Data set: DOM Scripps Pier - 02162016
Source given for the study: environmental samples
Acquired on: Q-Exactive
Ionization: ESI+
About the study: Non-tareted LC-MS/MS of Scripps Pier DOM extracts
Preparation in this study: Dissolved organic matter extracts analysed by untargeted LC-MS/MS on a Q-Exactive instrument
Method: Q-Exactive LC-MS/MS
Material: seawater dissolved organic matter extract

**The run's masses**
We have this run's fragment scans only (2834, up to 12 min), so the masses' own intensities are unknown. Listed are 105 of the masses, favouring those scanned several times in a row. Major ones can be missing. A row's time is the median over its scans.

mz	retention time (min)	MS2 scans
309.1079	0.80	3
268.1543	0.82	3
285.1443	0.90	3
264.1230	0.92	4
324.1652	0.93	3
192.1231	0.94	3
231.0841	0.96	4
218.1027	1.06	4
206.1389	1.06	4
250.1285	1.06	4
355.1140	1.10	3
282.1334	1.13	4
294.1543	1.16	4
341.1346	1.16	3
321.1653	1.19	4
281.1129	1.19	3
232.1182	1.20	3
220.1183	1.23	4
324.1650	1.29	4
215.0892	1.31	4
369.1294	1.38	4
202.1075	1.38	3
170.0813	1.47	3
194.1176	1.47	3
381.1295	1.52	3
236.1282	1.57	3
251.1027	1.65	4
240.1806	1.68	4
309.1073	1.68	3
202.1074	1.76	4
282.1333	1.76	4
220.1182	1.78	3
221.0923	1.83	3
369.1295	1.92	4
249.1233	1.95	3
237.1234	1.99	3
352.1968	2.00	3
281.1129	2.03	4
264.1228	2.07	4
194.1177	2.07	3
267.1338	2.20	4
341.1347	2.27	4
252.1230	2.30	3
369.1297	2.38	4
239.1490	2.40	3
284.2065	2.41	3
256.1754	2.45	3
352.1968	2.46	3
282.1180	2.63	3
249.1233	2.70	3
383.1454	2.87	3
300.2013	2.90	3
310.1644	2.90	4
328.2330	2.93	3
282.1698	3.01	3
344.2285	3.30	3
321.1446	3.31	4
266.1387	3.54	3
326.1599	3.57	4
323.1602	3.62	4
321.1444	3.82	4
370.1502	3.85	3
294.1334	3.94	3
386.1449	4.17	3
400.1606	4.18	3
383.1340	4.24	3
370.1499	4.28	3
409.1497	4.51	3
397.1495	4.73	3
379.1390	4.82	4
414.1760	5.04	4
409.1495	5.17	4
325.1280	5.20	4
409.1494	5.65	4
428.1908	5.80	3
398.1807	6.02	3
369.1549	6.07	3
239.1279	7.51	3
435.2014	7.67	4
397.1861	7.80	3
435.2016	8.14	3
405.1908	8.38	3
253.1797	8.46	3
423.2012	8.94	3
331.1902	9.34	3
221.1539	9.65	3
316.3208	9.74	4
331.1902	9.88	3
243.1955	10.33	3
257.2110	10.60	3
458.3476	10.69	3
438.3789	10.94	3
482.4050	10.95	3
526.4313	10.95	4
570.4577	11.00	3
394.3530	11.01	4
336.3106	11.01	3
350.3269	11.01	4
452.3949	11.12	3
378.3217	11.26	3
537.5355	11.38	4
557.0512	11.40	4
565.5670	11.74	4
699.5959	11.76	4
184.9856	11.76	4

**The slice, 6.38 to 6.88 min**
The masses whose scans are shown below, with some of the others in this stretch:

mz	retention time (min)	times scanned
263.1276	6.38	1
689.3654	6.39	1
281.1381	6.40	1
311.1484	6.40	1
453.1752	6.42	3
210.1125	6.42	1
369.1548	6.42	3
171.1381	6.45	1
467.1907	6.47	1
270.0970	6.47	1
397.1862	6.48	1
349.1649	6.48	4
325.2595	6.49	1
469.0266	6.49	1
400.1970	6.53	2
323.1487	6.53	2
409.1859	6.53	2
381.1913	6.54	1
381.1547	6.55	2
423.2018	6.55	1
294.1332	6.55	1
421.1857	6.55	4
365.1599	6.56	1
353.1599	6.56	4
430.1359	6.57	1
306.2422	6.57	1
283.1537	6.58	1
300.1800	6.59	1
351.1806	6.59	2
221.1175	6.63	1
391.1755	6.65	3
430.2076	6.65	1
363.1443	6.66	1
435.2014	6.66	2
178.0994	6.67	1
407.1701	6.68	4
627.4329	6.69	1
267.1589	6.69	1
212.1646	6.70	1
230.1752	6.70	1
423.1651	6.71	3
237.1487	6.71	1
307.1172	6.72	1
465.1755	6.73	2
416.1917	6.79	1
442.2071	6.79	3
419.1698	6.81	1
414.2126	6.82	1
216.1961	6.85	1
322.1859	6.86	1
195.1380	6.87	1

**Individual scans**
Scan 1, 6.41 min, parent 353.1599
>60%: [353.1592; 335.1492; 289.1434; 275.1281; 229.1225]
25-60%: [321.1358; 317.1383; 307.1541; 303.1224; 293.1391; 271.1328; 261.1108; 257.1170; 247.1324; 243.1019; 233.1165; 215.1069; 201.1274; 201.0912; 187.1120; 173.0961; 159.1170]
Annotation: C18H25O7+; most likely C18H24O7 as [M+H]+. No structure assigned.
Assigned peaks: m/z 159.1170 C12H15+; m/z 173.0961 C12H13O+; m/z 187.1120 C13H15O+; m/z 201.0912 C13H13O2+; m/z 201.1274 C14H17O+; m/z 215.1069 C14H15O2+; m/z 229.1225 C15H17O2+; m/z 233.1165 C14H17O3+; m/z 243.1019 C15H15O3+; m/z 247.1324 C15H19O3+; m/z 257.1170 C16H17O3+; m/z 271.1328 C17H19O3+; m/z 275.1281 C16H19O4+; m/z 289.1434 C17H21O4+; m/z 293.1391 C16H21O5+; m/z 303.1224 C17H19O5+; m/z 307.1541 C17H23O5+; m/z 317.1383 C18H21O5+; m/z 335.1492 C18H23O6+; m/z 353.1592 precursor

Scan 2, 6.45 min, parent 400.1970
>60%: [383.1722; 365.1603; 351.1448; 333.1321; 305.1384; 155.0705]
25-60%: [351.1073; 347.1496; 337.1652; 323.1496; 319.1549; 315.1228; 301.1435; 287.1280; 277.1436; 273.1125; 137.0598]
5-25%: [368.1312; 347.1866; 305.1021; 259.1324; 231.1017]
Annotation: C19H30NO8+; most likely C19H26O8 as [M+NH4]+. No structure assigned.
Assigned peaks: m/z 137.0598 C8H9O2+; m/z 155.0705 C8H11O3+; m/z 259.1324 C16H19O3+; m/z 273.1125 C16H17O4+; m/z 277.1436 C16H21O4+; m/z 287.1280 C17H19O4+; m/z 301.1435 C18H21O4+; m/z 305.1021 C16H17O6+; m/z 305.1384 C17H21O5+; m/z 315.1228 C18H19O5+; m/z 319.1549 C18H23O5+; m/z 323.1496 C17H23O6+; m/z 337.1652 C18H25O6+; m/z 347.1496 C19H23O6+; m/z 351.1448 C18H23O7+; m/z 365.1603 C19H25O7+

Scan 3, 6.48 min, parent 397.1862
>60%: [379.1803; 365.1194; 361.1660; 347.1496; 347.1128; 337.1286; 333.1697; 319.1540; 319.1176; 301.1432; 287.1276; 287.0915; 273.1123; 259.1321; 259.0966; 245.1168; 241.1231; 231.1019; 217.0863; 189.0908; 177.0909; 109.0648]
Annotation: Ion formula probably C20H29O8+.
Assigned peaks: m/z 109.0648 C7H9O+; m/z 177.0909 C11H13O2+; m/z 189.0908 C12H13O2+; m/z 217.0863 C13H13O3+; m/z 231.1019 C14H15O3+; m/z 245.1168 C15H17O3+; m/z 259.1321 C16H19O3+; m/z 287.1276 C17H19O4+; m/z 301.1432 C18H21O4+; m/z 319.1176 C17H19O6+; m/z 319.1540 C18H23O5+; m/z 333.1697 C19H25O5+; m/z 337.1286 C17H21O7+; m/z 347.1496 C19H23O6+; m/z 361.1660 C20H25O6+

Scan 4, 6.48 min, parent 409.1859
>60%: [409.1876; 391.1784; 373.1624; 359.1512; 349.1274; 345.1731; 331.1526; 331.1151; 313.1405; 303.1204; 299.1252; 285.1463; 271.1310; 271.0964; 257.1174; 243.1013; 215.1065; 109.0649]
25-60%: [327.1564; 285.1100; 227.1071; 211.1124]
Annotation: Composition C21H29O8+; not identified further. A better scan would help confirm this.

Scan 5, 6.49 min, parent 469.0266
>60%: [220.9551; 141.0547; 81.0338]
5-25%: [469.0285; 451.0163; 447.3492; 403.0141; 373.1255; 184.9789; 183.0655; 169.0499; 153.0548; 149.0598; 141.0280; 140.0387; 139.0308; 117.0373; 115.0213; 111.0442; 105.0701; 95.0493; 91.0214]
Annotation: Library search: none. No formula scored well. Neutral losses: H2O to 451.0163. Low-mass fragments fit 169.0499 C8H9O4+, 153.0548 C8H9O3+, 141.0547 C7H9O3+, 111.0442 C6H7O2+, 105.0701 C8H9+, 95.0493 C6H7O+, 81.0338 C5H5O+.

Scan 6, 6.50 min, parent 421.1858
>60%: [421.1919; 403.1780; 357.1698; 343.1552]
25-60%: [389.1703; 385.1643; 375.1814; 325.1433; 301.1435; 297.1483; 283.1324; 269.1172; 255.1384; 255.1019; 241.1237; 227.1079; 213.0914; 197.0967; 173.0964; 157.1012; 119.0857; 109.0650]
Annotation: C22H29O8+; most likely C22H28O8 as [M+H]+. No structure assigned.
Assigned peaks: m/z 109.0650 C7H9O+; m/z 119.0857 C9H11+; m/z 157.1012 C12H13+; m/z 173.0964 C12H13O+; m/z 197.0967 C14H13O+; m/z 213.0914 C14H13O2+; m/z 255.1019 C16H15O3+; m/z 255.1384 C17H19O2+; m/z 269.1172 C17H17O3+; m/z 283.1324 C18H19O3+; m/z 297.1483 C19H21O3+; m/z 301.1435 C18H21O4+; m/z 325.1433 C20H21O4+; m/z 343.1552 C20H23O5+; m/z 357.1698 C21H25O5+; m/z 375.1814 C21H27O6+; m/z 385.1643 C22H25O6+

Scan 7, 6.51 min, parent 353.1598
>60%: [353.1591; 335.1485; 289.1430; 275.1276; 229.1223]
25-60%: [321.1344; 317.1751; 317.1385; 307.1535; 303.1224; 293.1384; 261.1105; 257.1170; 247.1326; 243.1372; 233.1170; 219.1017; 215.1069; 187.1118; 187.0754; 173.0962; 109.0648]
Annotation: C18H25O7+; most likely C18H24O7 as [M+H]+. No structure assigned.
Assigned peaks: m/z 109.0648 C7H9O+; m/z 173.0962 C12H13O+; m/z 187.0754 C12H11O2+; m/z 187.1118 C13H15O+; m/z 215.1069 C14H15O2+; m/z 219.1017 C13H15O3+; m/z 229.1223 C15H17O2+; m/z 233.1170 C14H17O3+; m/z 247.1326 C15H19O3+; m/z 257.1170 C16H17O3+; m/z 275.1276 C16H19O4+; m/z 289.1430 C17H21O4+; m/z 293.1384 C16H21O5+; m/z 303.1224 C17H19O5+; m/z 307.1535 C17H23O5+; m/z 317.1385 C18H21O5+; m/z 321.1344 C17H21O6+; m/z 335.1485 C18H23O6+; m/z 353.1591 precursor

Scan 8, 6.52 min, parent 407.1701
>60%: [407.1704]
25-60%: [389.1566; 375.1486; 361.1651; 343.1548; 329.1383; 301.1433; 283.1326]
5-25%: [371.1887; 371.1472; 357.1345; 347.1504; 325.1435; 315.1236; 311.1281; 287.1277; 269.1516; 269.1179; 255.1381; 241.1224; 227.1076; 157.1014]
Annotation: C21H27O8+; most likely C21H26O8 as [M+H]+. No structure assigned.
Assigned peaks: m/z 157.1014 C12H13+; m/z 227.1076 C15H15O2+; m/z 241.1224 C16H17O2+; m/z 255.1381 C17H19O2+; m/z 269.1179 C17H17O3+; m/z 283.1326 C18H19O3+; m/z 287.1277 C17H19O4+; m/z 301.1433 C18H21O4+; m/z 311.1281 C19H19O4+; m/z 315.1236 C18H19O5+; m/z 325.1435 C20H21O4+; m/z 329.1383 C19H21O5+; m/z 343.1548 C20H23O5+; m/z 347.1504 C19H23O6+; m/z 357.1345 C20H21O6+; m/z 361.1651 C20H25O6+; m/z 407.1704 precursor

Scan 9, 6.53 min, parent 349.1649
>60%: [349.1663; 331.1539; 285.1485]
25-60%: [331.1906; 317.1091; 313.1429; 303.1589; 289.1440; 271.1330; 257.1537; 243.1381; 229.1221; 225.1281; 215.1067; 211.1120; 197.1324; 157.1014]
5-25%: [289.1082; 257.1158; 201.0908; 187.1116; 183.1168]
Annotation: Composition C19H25O6+; not identified further.
Assigned peaks: m/z 157.1014 C12H13+; m/z 183.1168 C14H15+; m/z 187.1116 C13H15O+; m/z 197.1324 C15H17+; m/z 201.0908 C13H13O2+; m/z 211.1120 C15H15O+; m/z 215.1067 C14H15O2+; m/z 225.1281 C16H17O+; m/z 229.1221 C15H17O2+; m/z 243.1381 C16H19O2+; m/z 257.1537 C17H21O2+; m/z 271.1330 C17H19O3+; m/z 285.1485 C18H21O3+; m/z 289.1082 C16H17O5+; m/z 289.1440 C17H21O4+; m/z 303.1589 C18H23O4+; m/z 313.1429 C19H21O4+; m/z 331.1539 C19H23O5+; m/z 349.1663 precursor

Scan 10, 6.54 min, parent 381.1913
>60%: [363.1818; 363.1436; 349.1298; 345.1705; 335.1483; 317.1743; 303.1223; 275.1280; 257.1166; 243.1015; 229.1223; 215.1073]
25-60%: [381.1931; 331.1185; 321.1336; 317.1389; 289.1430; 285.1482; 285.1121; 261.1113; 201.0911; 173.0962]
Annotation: C20H29O7+; most likely C20H28O7 as [M+H]+. No structure assigned.
Assigned peaks: m/z 173.0962 C12H13O+; m/z 201.0911 C13H13O2+; m/z 215.1073 C14H15O2+; m/z 229.1223 C15H17O2+; m/z 275.1280 C16H19O4+; m/z 285.1121 C17H17O4+; m/z 285.1482 C18H21O3+; m/z 289.1430 C17H21O4+; m/z 303.1223 C17H19O5+; m/z 317.1389 C18H21O5+; m/z 317.1743 C19H25O4+; m/z 321.1336 C17H21O6+; m/z 335.1483 C18H23O6+; m/z 345.1705 C20H25O5+; m/z 363.1818 C20H27O6+; m/z 381.1931 precursor

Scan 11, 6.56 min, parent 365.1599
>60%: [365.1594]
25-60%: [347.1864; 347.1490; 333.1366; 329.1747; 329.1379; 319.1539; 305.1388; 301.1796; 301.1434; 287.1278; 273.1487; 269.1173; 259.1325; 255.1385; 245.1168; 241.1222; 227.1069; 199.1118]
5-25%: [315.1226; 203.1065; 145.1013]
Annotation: Composition C19H25O7+; not identified further.
Assigned peaks: m/z 145.1013 C11H13+; m/z 199.1118 C14H15O+; m/z 203.1065 C13H15O2+; m/z 227.1069 C15H15O2+; m/z 241.1222 C16H17O2+; m/z 245.1168 C15H17O3+; m/z 255.1385 C17H19O2+; m/z 259.1325 C16H19O3+; m/z 269.1173 C17H17O3+; m/z 273.1487 C17H21O3+; m/z 287.1278 C17H19O4+; m/z 301.1434 C18H21O4+; m/z 305.1388 C17H21O5+; m/z 315.1226 C18H19O5+; m/z 319.1539 C18H23O5+; m/z 329.1379 C19H21O5+; m/z 347.1490 C19H23O6+; m/z 365.1594 precursor

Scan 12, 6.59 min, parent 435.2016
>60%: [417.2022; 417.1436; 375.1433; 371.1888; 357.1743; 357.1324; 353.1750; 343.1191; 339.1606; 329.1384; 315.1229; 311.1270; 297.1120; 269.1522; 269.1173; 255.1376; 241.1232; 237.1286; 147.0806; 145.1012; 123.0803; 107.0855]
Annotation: Ion formula probably C23H31O8+.
Assigned peaks: m/z 107.0855 C8H11+; m/z 123.0803 C8H11O+; m/z 145.1012 C11H13+; m/z 147.0806 C10H11O+; m/z 237.1286 C17H17O+; m/z 241.1232 C16H17O2+; m/z 255.1376 C17H19O2+; m/z 269.1173 C17H17O3+; m/z 315.1229 C18H19O5+; m/z 329.1384 C19H21O5+; m/z 339.1606 C21H23O4+; m/z 353.1750 C22H25O4+; m/z 357.1324 C20H21O6+; m/z 375.1433 C20H23O7+

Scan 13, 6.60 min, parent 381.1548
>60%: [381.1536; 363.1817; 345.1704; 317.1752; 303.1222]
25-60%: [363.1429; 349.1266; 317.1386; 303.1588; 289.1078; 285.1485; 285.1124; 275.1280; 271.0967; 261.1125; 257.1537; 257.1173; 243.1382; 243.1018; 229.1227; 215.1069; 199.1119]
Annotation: C19H25O8+; most likely C19H24O8 as [M+H]+. No structure assigned.
Assigned peaks: m/z 199.1119 C14H15O+; m/z 215.1069 C14H15O2+; m/z 229.1227 C15H17O2+; m/z 243.1018 C15H15O3+; m/z 243.1382 C16H19O2+; m/z 257.1173 C16H17O3+; m/z 257.1537 C17H21O2+; m/z 261.1125 C15H17O4+; m/z 271.0967 C16H15O4+; m/z 275.1280 C16H19O4+; m/z 285.1124 C17H17O4+; m/z 285.1485 C18H21O3+; m/z 289.1078 C16H17O5+; m/z 303.1222 C17H19O5+; m/z 303.1588 C18H23O4+; m/z 317.1386 C18H21O5+; m/z 363.1429 C19H23O7+; m/z 381.1536 precursor

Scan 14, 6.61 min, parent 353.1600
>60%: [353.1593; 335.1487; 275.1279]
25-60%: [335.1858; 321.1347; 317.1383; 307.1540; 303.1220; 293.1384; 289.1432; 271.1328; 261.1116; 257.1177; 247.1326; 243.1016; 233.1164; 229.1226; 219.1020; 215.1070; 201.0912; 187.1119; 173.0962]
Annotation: Composition C18H25O7+; not identified further.
Assigned peaks: m/z 173.0962 C12H13O+; m/z 187.1119 C13H15O+; m/z 201.0912 C13H13O2+; m/z 215.1070 C14H15O2+; m/z 219.1020 C13H15O3+; m/z 229.1226 C15H17O2+; m/z 243.1016 C15H15O3+; m/z 247.1326 C15H19O3+; m/z 257.1177 C16H17O3+; m/z 261.1116 C15H17O4+; m/z 271.1328 C17H19O3+; m/z 275.1279 C16H19O4+; m/z 289.1432 C17H21O4+; m/z 293.1384 C16H21O5+; m/z 303.1220 C17H19O5+; m/z 307.1540 C17H23O5+; m/z 317.1383 C18H21O5+; m/z 321.1347 C17H21O6+; m/z 335.1487 C18H23O6+; m/z 353.1593 precursor

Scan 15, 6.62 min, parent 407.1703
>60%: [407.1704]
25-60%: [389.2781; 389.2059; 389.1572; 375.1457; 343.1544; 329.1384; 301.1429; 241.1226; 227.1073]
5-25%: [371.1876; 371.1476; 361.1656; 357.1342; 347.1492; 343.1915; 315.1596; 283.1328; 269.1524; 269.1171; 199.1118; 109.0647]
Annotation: C21H27O8+; most likely C21H26O8 as [M+H]+. No structure assigned.
Assigned peaks: m/z 109.0647 C7H9O+; m/z 199.1118 C14H15O+; m/z 227.1073 C15H15O2+; m/z 241.1226 C16H17O2+; m/z 269.1171 C17H17O3+; m/z 283.1328 C18H19O3+; m/z 301.1429 C18H21O4+; m/z 315.1596 C19H23O4+; m/z 329.1384 C19H21O5+; m/z 343.1544 C20H23O5+; m/z 347.1492 C19H23O6+; m/z 357.1342 C20H21O6+; m/z 361.1656 C20H25O6+; m/z 407.1704 precursor

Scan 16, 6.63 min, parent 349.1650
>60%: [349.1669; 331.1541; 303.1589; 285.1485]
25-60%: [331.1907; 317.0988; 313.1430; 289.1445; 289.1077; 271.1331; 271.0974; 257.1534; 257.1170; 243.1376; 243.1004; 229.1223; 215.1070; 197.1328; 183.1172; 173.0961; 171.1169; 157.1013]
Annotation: Composition C19H25O6+; not identified further.
Assigned peaks: m/z 157.1013 C12H13+; m/z 171.1169 C13H15+; m/z 173.0961 C12H13O+; m/z 183.1172 C14H15+; m/z 197.1328 C15H17+; m/z 215.1070 C14H15O2+; m/z 229.1223 C15H17O2+; m/z 243.1376 C16H19O2+; m/z 257.1170 C16H17O3+; m/z 257.1534 C17H21O2+; m/z 271.0974 C16H15O4+; m/z 271.1331 C17H19O3+; m/z 285.1485 C18H21O3+; m/z 289.1077 C16H17O5+; m/z 289.1445 C17H21O4+; m/z 303.1589 C18H23O4+; m/z 313.1430 C19H21O4+; m/z 331.1541 C19H23O5+; m/z 349.1669 precursor

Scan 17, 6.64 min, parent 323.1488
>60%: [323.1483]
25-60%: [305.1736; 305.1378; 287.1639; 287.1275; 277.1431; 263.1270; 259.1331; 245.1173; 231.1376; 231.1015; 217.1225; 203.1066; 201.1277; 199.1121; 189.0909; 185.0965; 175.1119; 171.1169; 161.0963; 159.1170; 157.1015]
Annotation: Composition C17H23O6+; not identified further.
Assigned peaks: m/z 157.1015 C12H13+; m/z 159.1170 C12H15+; m/z 161.0963 C11H13O+; m/z 171.1169 C13H15+; m/z 175.1119 C12H15O+; m/z 185.0965 C13H13O+; m/z 189.0909 C12H13O2+; m/z 199.1121 C14H15O+; m/z 201.1277 C14H17O+; m/z 203.1066 C13H15O2+; m/z 217.1225 C14H17O2+; m/z 231.1015 C14H15O3+; m/z 231.1376 C15H19O2+; m/z 245.1173 C15H17O3+; m/z 259.1331 C16H19O3+; m/z 277.1431 C16H21O4+; m/z 287.1275 C17H19O4+; m/z 305.1378 C17H21O5+; m/z 323.1483 precursor

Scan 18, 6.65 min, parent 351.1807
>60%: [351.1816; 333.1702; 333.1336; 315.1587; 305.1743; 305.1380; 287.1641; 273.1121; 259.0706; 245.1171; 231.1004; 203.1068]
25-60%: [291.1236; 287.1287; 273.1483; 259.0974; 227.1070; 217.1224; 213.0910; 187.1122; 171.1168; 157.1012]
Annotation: C19H27O6+; most likely C19H26O6 as [M+H]+. No structure assigned.
Assigned peaks: m/z 157.1012 C12H13+; m/z 171.1168 C13H15+; m/z 187.1122 C13H15O+; m/z 203.1068 C13H15O2+; m/z 217.1224 C14H17O2+; m/z 245.1171 C15H17O3+; m/z 273.1121 C16H17O4+; m/z 273.1483 C17H21O3+; m/z 287.1287 C17H19O4+; m/z 287.1641 C18H23O3+; m/z 291.1236 C16H19O5+; m/z 305.1380 C17H21O5+; m/z 305.1743 C18H25O4+; m/z 315.1587 C19H23O4+; m/z 333.1702 C19H25O5+; m/z 351.1816 precursor

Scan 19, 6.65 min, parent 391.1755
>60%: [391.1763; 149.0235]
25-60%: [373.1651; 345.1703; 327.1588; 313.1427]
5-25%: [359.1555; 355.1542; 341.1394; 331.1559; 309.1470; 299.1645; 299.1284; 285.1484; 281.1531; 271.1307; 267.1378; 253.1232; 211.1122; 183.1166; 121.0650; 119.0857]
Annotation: Composition C21H27O7+; not identified further.
Assigned peaks: m/z 119.0857 C9H11+; m/z 121.0650 C8H9O+; m/z 149.0235 C8H5O3+; m/z 183.1166 C14H15+; m/z 211.1122 C15H15O+; m/z 253.1232 C17H17O2+; m/z 267.1378 C18H19O2+; m/z 281.1531 C19H21O2+; m/z 285.1484 C18H21O3+; m/z 299.1284 C18H19O4+; m/z 299.1645 C19H23O3+; m/z 313.1427 C19H21O4+; m/z 327.1588 C20H23O4+; m/z 341.1394 C20H21O5+; m/z 345.1703 C20H25O5+; m/z 355.1542 C21H23O5+; m/z 373.1651 C21H25O6+; m/z 391.1763 precursor

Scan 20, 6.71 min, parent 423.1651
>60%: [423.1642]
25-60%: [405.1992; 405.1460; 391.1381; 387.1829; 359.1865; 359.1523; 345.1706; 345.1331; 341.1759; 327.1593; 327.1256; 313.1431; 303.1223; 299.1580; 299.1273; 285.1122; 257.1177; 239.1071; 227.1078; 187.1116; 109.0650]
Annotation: Composition C21H27O9+; not identified further.
Assigned peaks: m/z 109.0650 C7H9O+; m/z 187.1116 C13H15O+; m/z 227.1078 C15H15O2+; m/z 239.1071 C16H15O2+; m/z 257.1177 C16H17O3+; m/z 285.1122 C17H17O4+; m/z 299.1273 C18H19O4+; m/z 303.1223 C17H19O5+; m/z 313.1431 C19H21O4+; m/z 327.1593 C20H23O4+; m/z 345.1331 C19H21O6+; m/z 345.1706 C20H25O5+; m/z 391.1381 C20H23O8+; m/z 423.1642 precursor

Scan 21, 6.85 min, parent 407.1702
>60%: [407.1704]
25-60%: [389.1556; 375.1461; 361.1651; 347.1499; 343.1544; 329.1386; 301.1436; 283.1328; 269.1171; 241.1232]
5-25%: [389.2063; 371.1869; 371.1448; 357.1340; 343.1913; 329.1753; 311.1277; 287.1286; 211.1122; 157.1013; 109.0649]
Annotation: C21H27O8+; most likely C21H26O8 as [M+H]+. No structure assigned.
Assigned peaks: m/z 109.0649 C7H9O+; m/z 157.1013 C12H13+; m/z 211.1122 C15H15O+; m/z 241.1232 C16H17O2+; m/z 269.1171 C17H17O3+; m/z 283.1328 C18H19O3+; m/z 287.1286 C17H19O4+; m/z 301.1436 C18H21O4+; m/z 311.1277 C19H19O4+; m/z 329.1386 C19H21O5+; m/z 329.1753 C20H25O4+; m/z 343.1544 C20H23O5+; m/z 347.1499 C19H23O6+; m/z 357.1340 C20H21O6+; m/z 361.1651 C20H25O6+; m/z 407.1704 precursor

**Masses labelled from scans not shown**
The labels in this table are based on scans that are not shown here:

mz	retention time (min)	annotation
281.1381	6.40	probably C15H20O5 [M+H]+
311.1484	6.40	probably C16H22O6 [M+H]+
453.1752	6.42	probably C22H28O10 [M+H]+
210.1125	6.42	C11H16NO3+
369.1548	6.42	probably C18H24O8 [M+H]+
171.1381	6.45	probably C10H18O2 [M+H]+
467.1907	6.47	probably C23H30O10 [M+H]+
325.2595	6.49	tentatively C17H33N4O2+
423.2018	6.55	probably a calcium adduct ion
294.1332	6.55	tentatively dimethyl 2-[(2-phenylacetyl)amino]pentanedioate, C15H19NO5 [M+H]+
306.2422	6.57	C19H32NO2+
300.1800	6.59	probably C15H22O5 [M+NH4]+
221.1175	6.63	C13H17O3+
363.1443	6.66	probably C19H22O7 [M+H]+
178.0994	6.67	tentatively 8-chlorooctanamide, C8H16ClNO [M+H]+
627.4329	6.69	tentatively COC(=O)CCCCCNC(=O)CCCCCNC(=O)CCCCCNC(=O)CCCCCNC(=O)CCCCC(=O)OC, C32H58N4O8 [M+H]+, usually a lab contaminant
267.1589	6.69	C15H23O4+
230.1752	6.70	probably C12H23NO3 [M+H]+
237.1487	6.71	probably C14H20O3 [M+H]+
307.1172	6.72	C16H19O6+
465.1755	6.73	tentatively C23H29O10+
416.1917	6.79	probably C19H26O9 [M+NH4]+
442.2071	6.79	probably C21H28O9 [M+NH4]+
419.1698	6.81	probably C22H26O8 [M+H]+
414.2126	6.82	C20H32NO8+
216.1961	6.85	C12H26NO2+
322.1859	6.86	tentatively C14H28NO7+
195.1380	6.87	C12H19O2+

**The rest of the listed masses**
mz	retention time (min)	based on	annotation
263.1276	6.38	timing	probably [M+H-H2O]+ of the molecule that gives 281.1381 (C15H20O5)
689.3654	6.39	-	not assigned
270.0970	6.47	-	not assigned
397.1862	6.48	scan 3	tentatively C20H29O8+
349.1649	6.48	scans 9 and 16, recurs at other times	C19H25O6+ (perhaps background, or a peak's tail)
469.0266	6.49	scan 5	not assigned
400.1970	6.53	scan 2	probably C19H26O8 [M+NH4]+
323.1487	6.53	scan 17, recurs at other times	C17H23O6+ (perhaps background, or a peak's tail)
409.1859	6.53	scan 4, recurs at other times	probably C21H29O8+ (perhaps background, or a peak's tail)
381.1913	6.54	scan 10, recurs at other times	probably C20H28O7 [M+H]+ (perhaps background, or a peak's tail)
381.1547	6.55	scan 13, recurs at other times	probably C19H24O8 [M+H]+ (perhaps background, or a peak's tail)
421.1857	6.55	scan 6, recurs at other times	probably C22H28O8 [M+H]+ (perhaps background, or a peak's tail)
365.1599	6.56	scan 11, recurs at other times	C19H25O7+ (perhaps background, or a peak's tail)
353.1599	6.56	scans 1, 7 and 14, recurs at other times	probably C18H24O7 [M+H]+ (perhaps background, or a peak's tail)
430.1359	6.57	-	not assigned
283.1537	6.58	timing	probably [M+H]+ of the molecule that gives 300.1800 (C15H22O5)
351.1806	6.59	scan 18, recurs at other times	probably C19H26O6 [M+H]+ (perhaps background, or a peak's tail)
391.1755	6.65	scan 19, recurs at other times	C21H27O7+ (perhaps background, or a peak's tail)
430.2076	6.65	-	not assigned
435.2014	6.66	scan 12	tentatively C23H31O8+
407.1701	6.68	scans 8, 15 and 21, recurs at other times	probably C21H26O8 [M+H]+ (perhaps background, or a peak's tail)
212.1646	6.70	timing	probably [M+H-H2O]+ of the molecule that gives 230.1752 (C12H23NO3)
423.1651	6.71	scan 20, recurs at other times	C21H27O9+ (perhaps background, or a peak's tail)

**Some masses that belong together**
- At 6.40 min, 2 masses probably come from one molecule, C15H20O5: 281.1381 [M+H]+ and 263.1276 [M+H-H2O]+.
- At 6.59 min, 2 masses probably come from one molecule, C15H22O5: 300.1800 [M+NH4]+ and 283.1537 [M+H]+.
- At 6.70 min, 2 masses probably come from one molecule, C12H23NO3: 230.1752 [M+H]+ and 212.1646 [M+H-H2O]+.